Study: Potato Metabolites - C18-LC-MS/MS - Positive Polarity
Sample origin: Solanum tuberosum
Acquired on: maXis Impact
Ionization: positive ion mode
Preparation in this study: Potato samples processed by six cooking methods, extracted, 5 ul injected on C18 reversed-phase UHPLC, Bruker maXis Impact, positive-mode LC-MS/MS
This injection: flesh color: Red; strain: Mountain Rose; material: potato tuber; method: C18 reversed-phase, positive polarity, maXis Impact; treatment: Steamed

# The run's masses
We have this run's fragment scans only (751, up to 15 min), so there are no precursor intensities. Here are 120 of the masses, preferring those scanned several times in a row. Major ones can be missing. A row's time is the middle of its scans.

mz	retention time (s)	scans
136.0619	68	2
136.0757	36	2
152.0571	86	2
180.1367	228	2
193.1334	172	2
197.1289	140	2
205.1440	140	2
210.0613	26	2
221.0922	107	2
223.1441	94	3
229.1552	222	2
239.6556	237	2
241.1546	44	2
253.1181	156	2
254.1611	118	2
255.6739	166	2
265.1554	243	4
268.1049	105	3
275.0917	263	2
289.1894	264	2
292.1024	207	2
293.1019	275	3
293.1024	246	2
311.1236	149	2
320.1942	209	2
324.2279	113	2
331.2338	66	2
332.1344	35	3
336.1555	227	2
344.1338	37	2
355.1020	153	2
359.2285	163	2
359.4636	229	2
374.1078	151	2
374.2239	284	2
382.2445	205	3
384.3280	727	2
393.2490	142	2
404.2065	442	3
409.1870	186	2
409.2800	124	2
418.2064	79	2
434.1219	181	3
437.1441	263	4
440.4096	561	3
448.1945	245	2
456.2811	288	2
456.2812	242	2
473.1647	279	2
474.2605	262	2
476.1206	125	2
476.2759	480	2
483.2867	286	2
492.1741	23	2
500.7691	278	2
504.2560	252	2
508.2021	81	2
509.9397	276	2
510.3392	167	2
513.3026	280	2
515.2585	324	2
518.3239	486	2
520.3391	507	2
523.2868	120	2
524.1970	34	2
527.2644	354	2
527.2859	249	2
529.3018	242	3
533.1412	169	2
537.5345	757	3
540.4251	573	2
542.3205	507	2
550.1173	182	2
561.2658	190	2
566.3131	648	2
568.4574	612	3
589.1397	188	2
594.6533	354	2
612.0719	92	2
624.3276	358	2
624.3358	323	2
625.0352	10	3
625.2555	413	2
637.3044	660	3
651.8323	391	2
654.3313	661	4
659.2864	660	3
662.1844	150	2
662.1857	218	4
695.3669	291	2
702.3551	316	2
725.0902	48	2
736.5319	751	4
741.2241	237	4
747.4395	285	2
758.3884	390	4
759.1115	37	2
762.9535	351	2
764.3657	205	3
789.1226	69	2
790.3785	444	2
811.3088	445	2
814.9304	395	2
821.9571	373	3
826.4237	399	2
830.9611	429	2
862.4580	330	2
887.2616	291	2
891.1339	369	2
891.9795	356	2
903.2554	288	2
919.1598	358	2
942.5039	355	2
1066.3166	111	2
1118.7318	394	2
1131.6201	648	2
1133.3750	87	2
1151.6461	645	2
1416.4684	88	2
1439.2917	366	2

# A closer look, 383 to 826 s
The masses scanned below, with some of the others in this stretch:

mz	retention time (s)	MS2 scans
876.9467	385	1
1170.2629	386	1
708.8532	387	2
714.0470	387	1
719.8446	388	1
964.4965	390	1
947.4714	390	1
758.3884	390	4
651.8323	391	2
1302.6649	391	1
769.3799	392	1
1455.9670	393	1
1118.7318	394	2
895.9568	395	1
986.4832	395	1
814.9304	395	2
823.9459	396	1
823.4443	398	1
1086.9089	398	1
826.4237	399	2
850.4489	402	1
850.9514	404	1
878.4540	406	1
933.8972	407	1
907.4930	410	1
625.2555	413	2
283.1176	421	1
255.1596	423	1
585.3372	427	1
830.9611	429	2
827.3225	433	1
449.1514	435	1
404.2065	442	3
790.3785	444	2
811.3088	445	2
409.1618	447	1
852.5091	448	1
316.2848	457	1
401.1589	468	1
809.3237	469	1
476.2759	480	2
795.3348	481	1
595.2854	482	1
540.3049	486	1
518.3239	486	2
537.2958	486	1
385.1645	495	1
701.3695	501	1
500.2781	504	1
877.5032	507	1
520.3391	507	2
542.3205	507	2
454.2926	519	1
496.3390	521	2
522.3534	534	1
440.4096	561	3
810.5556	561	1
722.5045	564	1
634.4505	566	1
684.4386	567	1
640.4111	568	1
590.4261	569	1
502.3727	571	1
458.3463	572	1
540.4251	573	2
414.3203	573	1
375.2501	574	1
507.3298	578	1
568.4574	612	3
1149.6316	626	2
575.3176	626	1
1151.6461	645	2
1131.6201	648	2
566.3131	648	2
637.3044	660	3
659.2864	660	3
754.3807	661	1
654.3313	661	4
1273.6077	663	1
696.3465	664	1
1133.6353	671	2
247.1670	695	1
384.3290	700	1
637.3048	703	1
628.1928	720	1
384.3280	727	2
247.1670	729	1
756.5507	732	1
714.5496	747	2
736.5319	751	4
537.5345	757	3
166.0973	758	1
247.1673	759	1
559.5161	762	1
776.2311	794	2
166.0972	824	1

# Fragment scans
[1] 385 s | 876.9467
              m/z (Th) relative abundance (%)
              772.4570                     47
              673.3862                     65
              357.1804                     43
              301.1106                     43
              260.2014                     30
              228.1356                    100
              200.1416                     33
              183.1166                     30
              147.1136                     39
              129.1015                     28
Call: No confident match or formula.

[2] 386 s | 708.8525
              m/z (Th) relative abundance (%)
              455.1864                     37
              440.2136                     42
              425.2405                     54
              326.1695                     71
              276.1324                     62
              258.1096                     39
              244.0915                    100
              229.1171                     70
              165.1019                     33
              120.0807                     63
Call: No confident match or formula.

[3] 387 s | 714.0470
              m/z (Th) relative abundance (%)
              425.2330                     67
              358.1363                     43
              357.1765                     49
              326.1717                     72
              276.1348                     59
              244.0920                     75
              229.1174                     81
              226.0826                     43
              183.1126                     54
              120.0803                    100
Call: Not annotated.

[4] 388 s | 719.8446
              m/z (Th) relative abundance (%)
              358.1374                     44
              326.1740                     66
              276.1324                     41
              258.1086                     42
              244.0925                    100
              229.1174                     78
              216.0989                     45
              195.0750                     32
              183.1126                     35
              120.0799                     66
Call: Not annotated.

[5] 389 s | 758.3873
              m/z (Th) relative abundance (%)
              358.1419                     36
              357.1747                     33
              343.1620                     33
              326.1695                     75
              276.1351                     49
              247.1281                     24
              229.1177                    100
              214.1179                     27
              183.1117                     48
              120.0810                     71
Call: Not annotated.

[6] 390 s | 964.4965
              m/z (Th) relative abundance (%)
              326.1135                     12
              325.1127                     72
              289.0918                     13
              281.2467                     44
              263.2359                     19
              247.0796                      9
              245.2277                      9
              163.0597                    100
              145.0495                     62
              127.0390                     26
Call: Best ion formula, uncertain: C42H78NO23+.
Peaks: 127.0390 = C6H7O3+; 145.0495 = C6H9O4+; 163.0597 = C6H11O5+; 245.2277 = C18H29+; 247.0796 = C10H15O7+; 263.2359 = C18H31O+; 281.2467 = C18H33O2+; 289.0918 = C12H17O8+; 325.1127 = C12H21O10+

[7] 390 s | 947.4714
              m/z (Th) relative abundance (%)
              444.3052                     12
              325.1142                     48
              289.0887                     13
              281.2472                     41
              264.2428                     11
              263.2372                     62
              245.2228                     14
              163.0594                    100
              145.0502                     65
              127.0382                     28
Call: Likely formula C42H74O23 ([M+H]+, ion C42H75O23+).
Peaks: 127.0382 = C6H7O3+; 145.0502 = C6H9O4+; 163.0594 = C6H11O5+; 263.2372 = C18H31O+; 281.2472 = C18H33O2+; 325.1142 = C12H21O10+
Candidates for C42H74O23 [M+H]+, with the chance of each: CC(CCCCCCC=CCCCCCCCC(=O)OC1OC(CO)C(O)C(O)C1OC1OC(CO)C(O)C(O)C1O)OC1OC(CO)C(O)C(O)C1OC1OC(CO)C(O)C(O)C1O 19%; other 81%

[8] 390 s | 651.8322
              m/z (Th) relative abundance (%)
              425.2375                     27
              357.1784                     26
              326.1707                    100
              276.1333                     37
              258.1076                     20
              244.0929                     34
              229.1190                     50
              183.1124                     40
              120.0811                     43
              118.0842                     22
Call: No confident match or formula.

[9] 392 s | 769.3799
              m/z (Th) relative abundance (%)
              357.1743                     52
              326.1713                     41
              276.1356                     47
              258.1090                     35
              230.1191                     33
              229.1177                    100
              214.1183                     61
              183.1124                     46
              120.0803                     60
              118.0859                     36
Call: Small ions: 118.0859 C5H12NO2+.

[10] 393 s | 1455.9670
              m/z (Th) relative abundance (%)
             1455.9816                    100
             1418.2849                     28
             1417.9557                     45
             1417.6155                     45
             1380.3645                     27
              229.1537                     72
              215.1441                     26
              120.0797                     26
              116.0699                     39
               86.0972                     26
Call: Small ions: 116.0699 C5H10NO2+, 86.0972 C5H12N+.

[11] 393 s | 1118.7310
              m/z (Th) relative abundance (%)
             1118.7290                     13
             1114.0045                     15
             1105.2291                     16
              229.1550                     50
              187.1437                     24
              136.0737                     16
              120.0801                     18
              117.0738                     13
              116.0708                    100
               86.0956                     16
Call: Small ions: 116.0708 C5H10NO2+, 86.0956 C5H12N+.

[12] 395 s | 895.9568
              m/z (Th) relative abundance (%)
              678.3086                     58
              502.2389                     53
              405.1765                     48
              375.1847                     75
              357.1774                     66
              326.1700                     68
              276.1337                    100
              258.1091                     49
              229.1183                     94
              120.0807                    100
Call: Unassigned.

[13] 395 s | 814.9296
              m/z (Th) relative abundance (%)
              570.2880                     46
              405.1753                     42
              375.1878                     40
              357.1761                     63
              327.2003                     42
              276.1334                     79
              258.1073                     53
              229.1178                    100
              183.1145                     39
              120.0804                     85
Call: Not annotated.

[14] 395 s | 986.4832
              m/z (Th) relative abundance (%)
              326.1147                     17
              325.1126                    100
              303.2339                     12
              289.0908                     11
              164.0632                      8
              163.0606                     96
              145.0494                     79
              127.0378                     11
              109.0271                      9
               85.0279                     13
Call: Best ion formula, uncertain: C44H76NO23+. This ion alone may not settle the call.
Peaks: 85.0279 = C4H5O2+; 145.0494 = C6H9O4+; 163.0606 = C6H11O5+; 289.0908 = C12H17O8+; 303.2339 = C20H31O2+; 325.1126 = C12H21O10+

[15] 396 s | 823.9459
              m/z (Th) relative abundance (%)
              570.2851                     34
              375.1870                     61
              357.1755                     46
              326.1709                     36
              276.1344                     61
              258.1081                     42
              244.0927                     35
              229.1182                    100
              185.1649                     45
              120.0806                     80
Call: Not annotated.

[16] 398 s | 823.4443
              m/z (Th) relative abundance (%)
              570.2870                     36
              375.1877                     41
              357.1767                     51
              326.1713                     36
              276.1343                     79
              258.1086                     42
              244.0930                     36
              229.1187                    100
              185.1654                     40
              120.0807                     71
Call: Unassigned.

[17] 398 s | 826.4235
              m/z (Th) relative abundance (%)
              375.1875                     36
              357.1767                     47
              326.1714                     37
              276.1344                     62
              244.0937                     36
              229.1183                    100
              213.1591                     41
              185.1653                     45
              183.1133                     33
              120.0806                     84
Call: Unassigned.

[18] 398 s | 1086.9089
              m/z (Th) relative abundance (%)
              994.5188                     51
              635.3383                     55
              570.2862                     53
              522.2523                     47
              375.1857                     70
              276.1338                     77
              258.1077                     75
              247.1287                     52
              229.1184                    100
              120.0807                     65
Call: No annotation.

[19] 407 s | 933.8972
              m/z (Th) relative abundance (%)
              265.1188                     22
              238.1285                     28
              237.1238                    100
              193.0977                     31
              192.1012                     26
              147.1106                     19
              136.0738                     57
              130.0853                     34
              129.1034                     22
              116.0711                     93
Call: Small ions: 116.0711 C5H10NO2+.

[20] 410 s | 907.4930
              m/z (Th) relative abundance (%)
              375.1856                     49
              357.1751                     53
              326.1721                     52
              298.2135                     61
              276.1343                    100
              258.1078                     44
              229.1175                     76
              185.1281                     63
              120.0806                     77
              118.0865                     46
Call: Small ions: 118.0865 C5H12NO2+.

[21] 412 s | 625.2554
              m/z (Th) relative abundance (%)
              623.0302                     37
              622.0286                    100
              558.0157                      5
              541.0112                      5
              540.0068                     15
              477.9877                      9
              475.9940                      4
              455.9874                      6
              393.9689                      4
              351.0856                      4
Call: Best ion formula, uncertain: C36H37N2O8+. Some main peaks are unassigned, so the spectrum may be mixed.

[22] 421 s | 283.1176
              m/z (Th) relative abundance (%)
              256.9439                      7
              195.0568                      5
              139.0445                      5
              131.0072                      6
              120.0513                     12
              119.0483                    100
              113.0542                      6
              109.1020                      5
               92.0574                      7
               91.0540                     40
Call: Likely formula C14H18O6 ([M+H]+, ion C14H19O6+). This scan alone may not settle the call.
Peaks: 91.0540 = C7H7+; 109.1020 = C8H13+; 119.0483 = C8H7O+

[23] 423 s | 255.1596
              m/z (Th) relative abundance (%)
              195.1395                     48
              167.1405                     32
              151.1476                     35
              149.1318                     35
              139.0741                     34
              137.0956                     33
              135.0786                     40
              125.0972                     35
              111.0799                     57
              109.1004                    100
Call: Ion formula C14H23O4+; adduct and structure open.

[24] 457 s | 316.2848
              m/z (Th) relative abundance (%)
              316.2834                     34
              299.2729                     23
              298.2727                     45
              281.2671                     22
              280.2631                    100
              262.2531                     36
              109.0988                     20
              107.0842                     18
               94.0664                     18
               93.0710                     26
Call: Ion formula C18H38NO3+; adduct and structure open.
Peaks: 93.0710 = C7H9+; 262.2531 = C18H32N+ (loss of 3 H2O); 280.2631 = C18H34NO+ (loss of 2 H2O); 298.2727 = C18H36NO2+ (loss of H2O); 316.2834 = precursor
Candidates for C18H37NO3 [M+H]+, with the chance of each: Prosopine, CC(O)CCCCCCCCCCC1CCC(O)C(CO)N1 10%; CC1NC(CCCCCCCCCCC(O)CO)CCC1O 4%; other 86%

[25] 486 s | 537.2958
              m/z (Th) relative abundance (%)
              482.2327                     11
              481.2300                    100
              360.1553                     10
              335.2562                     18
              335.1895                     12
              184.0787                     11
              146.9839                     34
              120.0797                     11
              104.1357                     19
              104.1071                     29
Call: Small ions: 104.1071 C5H14NO+.

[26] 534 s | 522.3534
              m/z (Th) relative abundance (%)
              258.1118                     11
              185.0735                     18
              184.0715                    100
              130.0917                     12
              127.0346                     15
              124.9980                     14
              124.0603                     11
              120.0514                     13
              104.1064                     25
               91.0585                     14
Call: Fragments are those of a lysophosphatidylcholine. Mass fits LPC 18:1, C26H52NO7P, as [M+H]+. The chain is known only by its carbons and double bonds.
Peaks: 104.1064 = C5H14NO+; 124.0603 = C3H10NO4+

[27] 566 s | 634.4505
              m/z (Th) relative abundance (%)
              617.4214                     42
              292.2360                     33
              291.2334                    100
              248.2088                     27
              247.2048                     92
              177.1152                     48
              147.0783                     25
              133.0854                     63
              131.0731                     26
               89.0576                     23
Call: Ion formula C33H64NO10+; adduct and structure open. Class: Phenol ethers.
Peaks: 133.0854 = C6H13O3+; 177.1152 = C11H15NO+•; 247.2048 = C17H27O+; 291.2334 = C19H31O2+

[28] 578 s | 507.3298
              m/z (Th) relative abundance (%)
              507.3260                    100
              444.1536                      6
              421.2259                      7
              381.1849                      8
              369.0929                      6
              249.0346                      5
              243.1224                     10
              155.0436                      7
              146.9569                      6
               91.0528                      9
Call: Best ion formula, uncertain: C27H48NaO7+. This ion alone may not settle the call.

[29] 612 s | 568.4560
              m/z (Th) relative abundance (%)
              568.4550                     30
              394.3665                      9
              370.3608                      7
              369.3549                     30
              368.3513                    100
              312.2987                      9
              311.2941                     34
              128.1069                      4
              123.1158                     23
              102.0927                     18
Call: Likely formula C33H61NO6 ([M+H]+, ion C33H62NO6+).
Peaks: 123.1158 = C9H15+; 311.2941 = C20H39O2+; 368.3513 = C23H46NO2+; 394.3665 = C25H48NO2+; 568.4550 = precursor
Candidates for C33H61NO6 [M+H]+, with the chance of each: CCCCCCCCCCCCCCCCCC(=O)OCCN1C(C)(C)CC(OC(=O)CCC(=O)O)CC1(C)C (in silico) 21%; other 79%

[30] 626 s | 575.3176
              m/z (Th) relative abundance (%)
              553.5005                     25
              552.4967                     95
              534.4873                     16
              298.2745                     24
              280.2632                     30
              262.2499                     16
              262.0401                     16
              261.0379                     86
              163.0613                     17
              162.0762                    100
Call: No annotation.

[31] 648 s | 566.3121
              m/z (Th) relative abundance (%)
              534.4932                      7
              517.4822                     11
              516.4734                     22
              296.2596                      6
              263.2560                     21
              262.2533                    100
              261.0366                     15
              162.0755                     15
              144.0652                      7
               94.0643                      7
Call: Small ions: 144.0652 C6H10NO3+.

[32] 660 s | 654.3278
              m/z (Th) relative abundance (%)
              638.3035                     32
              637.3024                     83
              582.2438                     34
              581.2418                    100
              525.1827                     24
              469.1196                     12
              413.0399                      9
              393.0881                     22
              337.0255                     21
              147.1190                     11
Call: Best ion formula, uncertain: C23H49N7NaO13+. This ion alone may not settle the call.
Peaks: 393.0881 = C10H18N4NaO11+; 581.2418 = C19H38N6NaO13+ (loss of C4H11N); 637.3024 = C23H46N6NaO13+ (loss of NH3)

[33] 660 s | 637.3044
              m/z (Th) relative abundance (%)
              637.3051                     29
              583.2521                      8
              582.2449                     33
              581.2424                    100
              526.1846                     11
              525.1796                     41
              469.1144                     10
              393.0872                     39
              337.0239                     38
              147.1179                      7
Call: Best ion formula, uncertain: C33H51O8P2+.
Peaks: 147.1179 = C11H15+; 393.0872 = C15H23O8P2+; 469.1144 = C21H27O8P2+; 525.1796 = C25H35O8P2+; 581.2424 = C29H43O8P2+ (loss of C4H8); 637.3051 = precursor

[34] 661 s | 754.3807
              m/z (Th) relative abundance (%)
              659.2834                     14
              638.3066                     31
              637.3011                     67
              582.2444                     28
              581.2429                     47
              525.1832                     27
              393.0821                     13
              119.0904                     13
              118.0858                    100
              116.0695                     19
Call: Small ions: 118.0858 C5H12NO2+, 116.0695 C5H10NO2+.

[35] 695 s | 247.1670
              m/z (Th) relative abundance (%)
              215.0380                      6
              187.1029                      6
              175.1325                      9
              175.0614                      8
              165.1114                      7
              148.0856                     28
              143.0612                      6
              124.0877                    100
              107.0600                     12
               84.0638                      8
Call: Ion formula C12H19N6+; adduct and structure open.
Peaks: 107.0600 = C6H7N2+; 124.0877 = C6H10N3+; 143.0612 = C9H7N2+

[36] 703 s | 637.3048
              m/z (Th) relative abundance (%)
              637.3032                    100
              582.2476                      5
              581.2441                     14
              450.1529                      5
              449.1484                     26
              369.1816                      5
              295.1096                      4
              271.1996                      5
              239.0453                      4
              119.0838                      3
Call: Best ion formula, uncertain: C33H51O8P2+.
Peaks: 295.1096 = C15H20O4P+; 369.1816 = C19H30O5P+; 449.1484 = C19H31O8P2+; 581.2441 = C29H43O8P2+ (loss of C4H8); 637.3032 = precursor
Candidates for C33H50O8P2 [M+H]+, with the chance of each: CC(C)(C)c1ccc(OP2(=O)OCC3(CO2)COP(=O)(Oc2ccc(C(C)(C)C)cc2C(C)(C)C)OC3)c(C(C)(C)C)c1 39%; CCCCc1ccc(OP2(=O)OCC3(COP(=O)(Oc4ccc(C(C)CC)cc4CCCC)OC3)CO2)c(C(C)CC)c1 3%; other 58%

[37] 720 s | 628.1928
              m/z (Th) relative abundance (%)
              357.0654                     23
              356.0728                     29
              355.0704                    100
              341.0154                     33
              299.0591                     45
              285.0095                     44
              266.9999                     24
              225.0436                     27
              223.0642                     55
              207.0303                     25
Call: The ion is best explained as C27H34NO16+.
Peaks: 207.0303 = C10H7O5+; 223.0642 = C14H9NO2+•; 225.0436 = C13H7NO3+•; 266.9999 = C7H7O11+; 285.0095 = C7H9O12+; 299.0591 = C9H15O11+; 341.0154 = C13H9O11+; 357.0654 = C11H17O13+

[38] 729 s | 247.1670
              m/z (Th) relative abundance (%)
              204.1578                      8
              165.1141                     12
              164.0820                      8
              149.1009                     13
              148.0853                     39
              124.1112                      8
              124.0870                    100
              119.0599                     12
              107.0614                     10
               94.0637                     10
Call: Best ion formula, uncertain: C12H19N6+. This scan alone may not settle the call.
Peaks: 107.0614 = C6H7N2+; 119.0599 = C7H7N2+; 124.0870 = C6H10N3+; 124.1112 = C8H14N+; 165.1141 = C8H13N4+ (loss of C4H6N2)

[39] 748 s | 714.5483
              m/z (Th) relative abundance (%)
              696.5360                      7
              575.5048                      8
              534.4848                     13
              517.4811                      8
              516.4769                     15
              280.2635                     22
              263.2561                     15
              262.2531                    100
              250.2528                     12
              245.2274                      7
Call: Tentatively the lipid HexCer 34:2;O3 (C40H75NO9, [M+H]+).
Peaks: 245.2274 = C18H29+; 250.2528 = C17H32N+; 262.2531 = C18H32N+; 280.2635 = C18H34NO+; 516.4769 = C34H62NO2+; 517.4811 = C31H65O5+; 534.4848 = C34H64NO3+; 575.5048 = C37H67O4+; 696.5360 = C40H74NO8+ (loss of H2O)

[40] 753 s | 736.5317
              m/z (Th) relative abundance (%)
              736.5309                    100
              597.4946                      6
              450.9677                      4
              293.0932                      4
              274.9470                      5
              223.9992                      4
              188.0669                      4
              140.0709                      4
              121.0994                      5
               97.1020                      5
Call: Elutes with scan 39, and together they fit one molecule, C40H75NO9, as [M+H]+ there and [M+Na]+ here. The ion is then C40H75NNaO9+.

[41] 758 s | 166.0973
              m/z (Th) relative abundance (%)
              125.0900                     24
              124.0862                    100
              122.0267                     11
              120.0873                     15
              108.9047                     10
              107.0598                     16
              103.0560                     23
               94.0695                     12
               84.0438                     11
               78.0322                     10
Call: Best ion formula, uncertain: C8H12N3O+.
Peaks: 84.0438 = C4H6NO+ (loss of C4H6N2); 107.0598 = C6H7N2+ (loss of C2H5NO); 124.0862 = C6H10N3+ (loss of C2H2O)
Candidates for C8H11N3O [M+H]+, with the chance of each: CC(=O)Nc1ccc(C)c(N)n1 (in silico) 5%; CC(=O)Nc1nc(N)ccc1C (in silico) 5%; CC(=O)Nc1cc(C)cc(N)n1 (in silico) 4%; other 86%

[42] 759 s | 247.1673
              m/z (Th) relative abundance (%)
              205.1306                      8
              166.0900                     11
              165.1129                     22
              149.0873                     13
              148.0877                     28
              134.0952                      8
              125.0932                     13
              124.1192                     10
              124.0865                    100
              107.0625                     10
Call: Ion formula C12H19N6+; adduct and structure open. This scan alone may not settle the call.
Peaks: 124.0865 = C6H10N3+; 148.0877 = C8H10N3+ (loss of C4H9N3); 165.1129 = C8H13N4+ (loss of C4H6N2)

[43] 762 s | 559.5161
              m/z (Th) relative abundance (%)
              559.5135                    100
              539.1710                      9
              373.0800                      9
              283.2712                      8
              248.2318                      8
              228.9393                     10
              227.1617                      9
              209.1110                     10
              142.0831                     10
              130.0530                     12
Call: Best ion formula, uncertain: C34H68N2NaO2+. This ion alone may not settle the call.

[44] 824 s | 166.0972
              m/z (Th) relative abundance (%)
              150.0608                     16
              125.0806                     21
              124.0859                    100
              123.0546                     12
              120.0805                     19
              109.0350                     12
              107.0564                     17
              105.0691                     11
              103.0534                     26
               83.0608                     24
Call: Best ion formula, uncertain: C8H12N3O+.
Peaks: 83.0608 = C4H7N2+ (loss of C4H5NO); 123.0546 = C6H7N2O+ (loss of C2H5N); 124.0859 = C6H10N3+ (loss of C2H2O)
Candidates for C8H11N3O [M+H]+, with the chance of each: CC(=O)Nc1nc(N)ccc1C (in silico) 8%; CC(=O)Nc1cc(C)cc(N)n1 (in silico) 4%; other 88%

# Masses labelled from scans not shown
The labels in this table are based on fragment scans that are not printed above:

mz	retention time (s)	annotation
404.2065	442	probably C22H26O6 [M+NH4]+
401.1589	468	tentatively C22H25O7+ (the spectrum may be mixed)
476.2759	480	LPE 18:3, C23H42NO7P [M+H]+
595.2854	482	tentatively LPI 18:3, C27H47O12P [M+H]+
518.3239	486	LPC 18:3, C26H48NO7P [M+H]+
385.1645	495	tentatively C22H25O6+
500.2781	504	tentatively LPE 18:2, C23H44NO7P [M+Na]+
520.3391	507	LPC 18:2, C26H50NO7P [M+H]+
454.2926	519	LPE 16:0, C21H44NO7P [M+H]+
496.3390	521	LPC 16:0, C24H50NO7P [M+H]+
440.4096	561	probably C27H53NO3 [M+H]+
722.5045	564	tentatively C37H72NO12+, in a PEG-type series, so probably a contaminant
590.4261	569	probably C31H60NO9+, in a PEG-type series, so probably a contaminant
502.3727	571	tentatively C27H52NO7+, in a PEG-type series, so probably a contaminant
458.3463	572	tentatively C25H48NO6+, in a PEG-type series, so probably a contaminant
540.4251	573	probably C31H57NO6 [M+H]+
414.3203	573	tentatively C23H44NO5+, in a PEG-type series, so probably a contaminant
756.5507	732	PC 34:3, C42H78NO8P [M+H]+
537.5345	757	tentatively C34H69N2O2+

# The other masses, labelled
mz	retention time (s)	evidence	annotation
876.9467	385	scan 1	unlabelled
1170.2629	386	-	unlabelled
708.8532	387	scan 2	unlabelled
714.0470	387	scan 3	unlabelled
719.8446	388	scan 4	unlabelled
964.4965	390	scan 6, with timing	probably [M+NH4]+ of the molecule that gives 947.4714 (C42H74O23)
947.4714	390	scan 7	probably C42H74O23 [M+H]+
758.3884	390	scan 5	unlabelled
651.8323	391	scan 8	unlabelled
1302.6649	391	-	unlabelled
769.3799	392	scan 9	unlabelled
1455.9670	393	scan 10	unlabelled
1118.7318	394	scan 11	unlabelled
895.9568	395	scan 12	unlabelled
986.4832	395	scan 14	tentatively C44H76NO23+
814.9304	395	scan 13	unlabelled
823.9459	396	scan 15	unlabelled
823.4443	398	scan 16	unlabelled
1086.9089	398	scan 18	unlabelled
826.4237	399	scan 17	unlabelled
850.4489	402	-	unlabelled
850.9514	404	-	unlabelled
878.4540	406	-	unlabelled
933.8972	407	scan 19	unlabelled
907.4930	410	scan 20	unlabelled
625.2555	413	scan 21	tentatively C36H37N2O8+ (the spectrum may be mixed)
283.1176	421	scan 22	probably C14H18O6 [M+H]+
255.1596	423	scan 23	probably C14H23O4+
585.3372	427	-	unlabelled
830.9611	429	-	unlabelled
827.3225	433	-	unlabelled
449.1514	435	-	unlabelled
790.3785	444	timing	probably [2M+NH4]+ of the molecule that gives 404.2065 (C22H26O6)
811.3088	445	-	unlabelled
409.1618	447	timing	probably [M+Na]+ of the molecule that gives 404.2065 (C22H26O6)
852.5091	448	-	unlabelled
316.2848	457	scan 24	C18H38NO3+
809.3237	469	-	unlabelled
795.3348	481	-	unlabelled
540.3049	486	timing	probably [M+Na]+ of the molecule that gives 518.3239 (LPC 18:3)
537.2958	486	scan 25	unlabelled
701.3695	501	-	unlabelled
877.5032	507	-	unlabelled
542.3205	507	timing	probably [M+Na]+ of the molecule that gives 520.3391 (LPC 18:2)
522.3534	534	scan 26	LPC 18:1, C26H52NO7P [M+H]+
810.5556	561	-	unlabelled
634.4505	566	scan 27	C33H64NO10+, in a PEG-type series, so probably a contaminant
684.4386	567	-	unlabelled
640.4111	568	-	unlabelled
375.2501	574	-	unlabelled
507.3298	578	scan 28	tentatively C27H48NaO7+
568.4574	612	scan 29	probably C33H61NO6 [M+H]+
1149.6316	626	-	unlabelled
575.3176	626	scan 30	unlabelled
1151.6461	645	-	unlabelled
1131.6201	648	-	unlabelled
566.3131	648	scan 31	unlabelled
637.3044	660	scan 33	tentatively C33H51O8P2+
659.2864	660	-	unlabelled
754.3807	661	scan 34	unlabelled
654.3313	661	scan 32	tentatively C23H49N7NaO13+
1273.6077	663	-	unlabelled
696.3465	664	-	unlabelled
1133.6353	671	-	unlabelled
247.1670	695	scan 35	C12H19N6+
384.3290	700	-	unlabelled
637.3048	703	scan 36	tentatively C33H51O8P2+
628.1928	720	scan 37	C27H34NO16+
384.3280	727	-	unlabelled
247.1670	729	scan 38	tentatively C12H19N6+
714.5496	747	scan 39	tentatively HexCer 34:2;O3, C40H75NO9 [M+H]+
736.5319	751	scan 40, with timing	probably [M+Na]+ of the molecule that gives 714.5496 (tentatively HexCer 34:2;O3)
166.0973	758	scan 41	tentatively C8H12N3O+
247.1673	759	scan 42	probably C12H19N6+
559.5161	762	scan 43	tentatively C34H68N2NaO2+
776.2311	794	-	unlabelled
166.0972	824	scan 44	tentatively C8H12N3O+

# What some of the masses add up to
- At 390 s, 2 masses probably come from one molecule, C42H74O23: 947.4714 [M+H]+ and 964.4965 [M+NH4]+.
- At 442 s, 3 masses probably come from one molecule, C22H26O6: 404.2065 [M+NH4]+, 409.1618 [M+Na]+ and 790.3785 [2M+NH4]+.
- At 486 s, 2 masses probably come from one molecule, LPC 18:3 (C26H48NO7P): 518.3239 [M+H]+ and 540.3049 [M+Na]+.
- At 507 s, 2 masses probably come from one molecule, LPC 18:2 (C26H50NO7P): 520.3391 [M+H]+ and 542.3205 [M+Na]+.
- At 747 s, 2 masses probably come from one molecule, tentatively HexCer 34:2;O3 (C40H75NO9): 714.5496 [M+H]+ and 736.5319 [M+Na]+.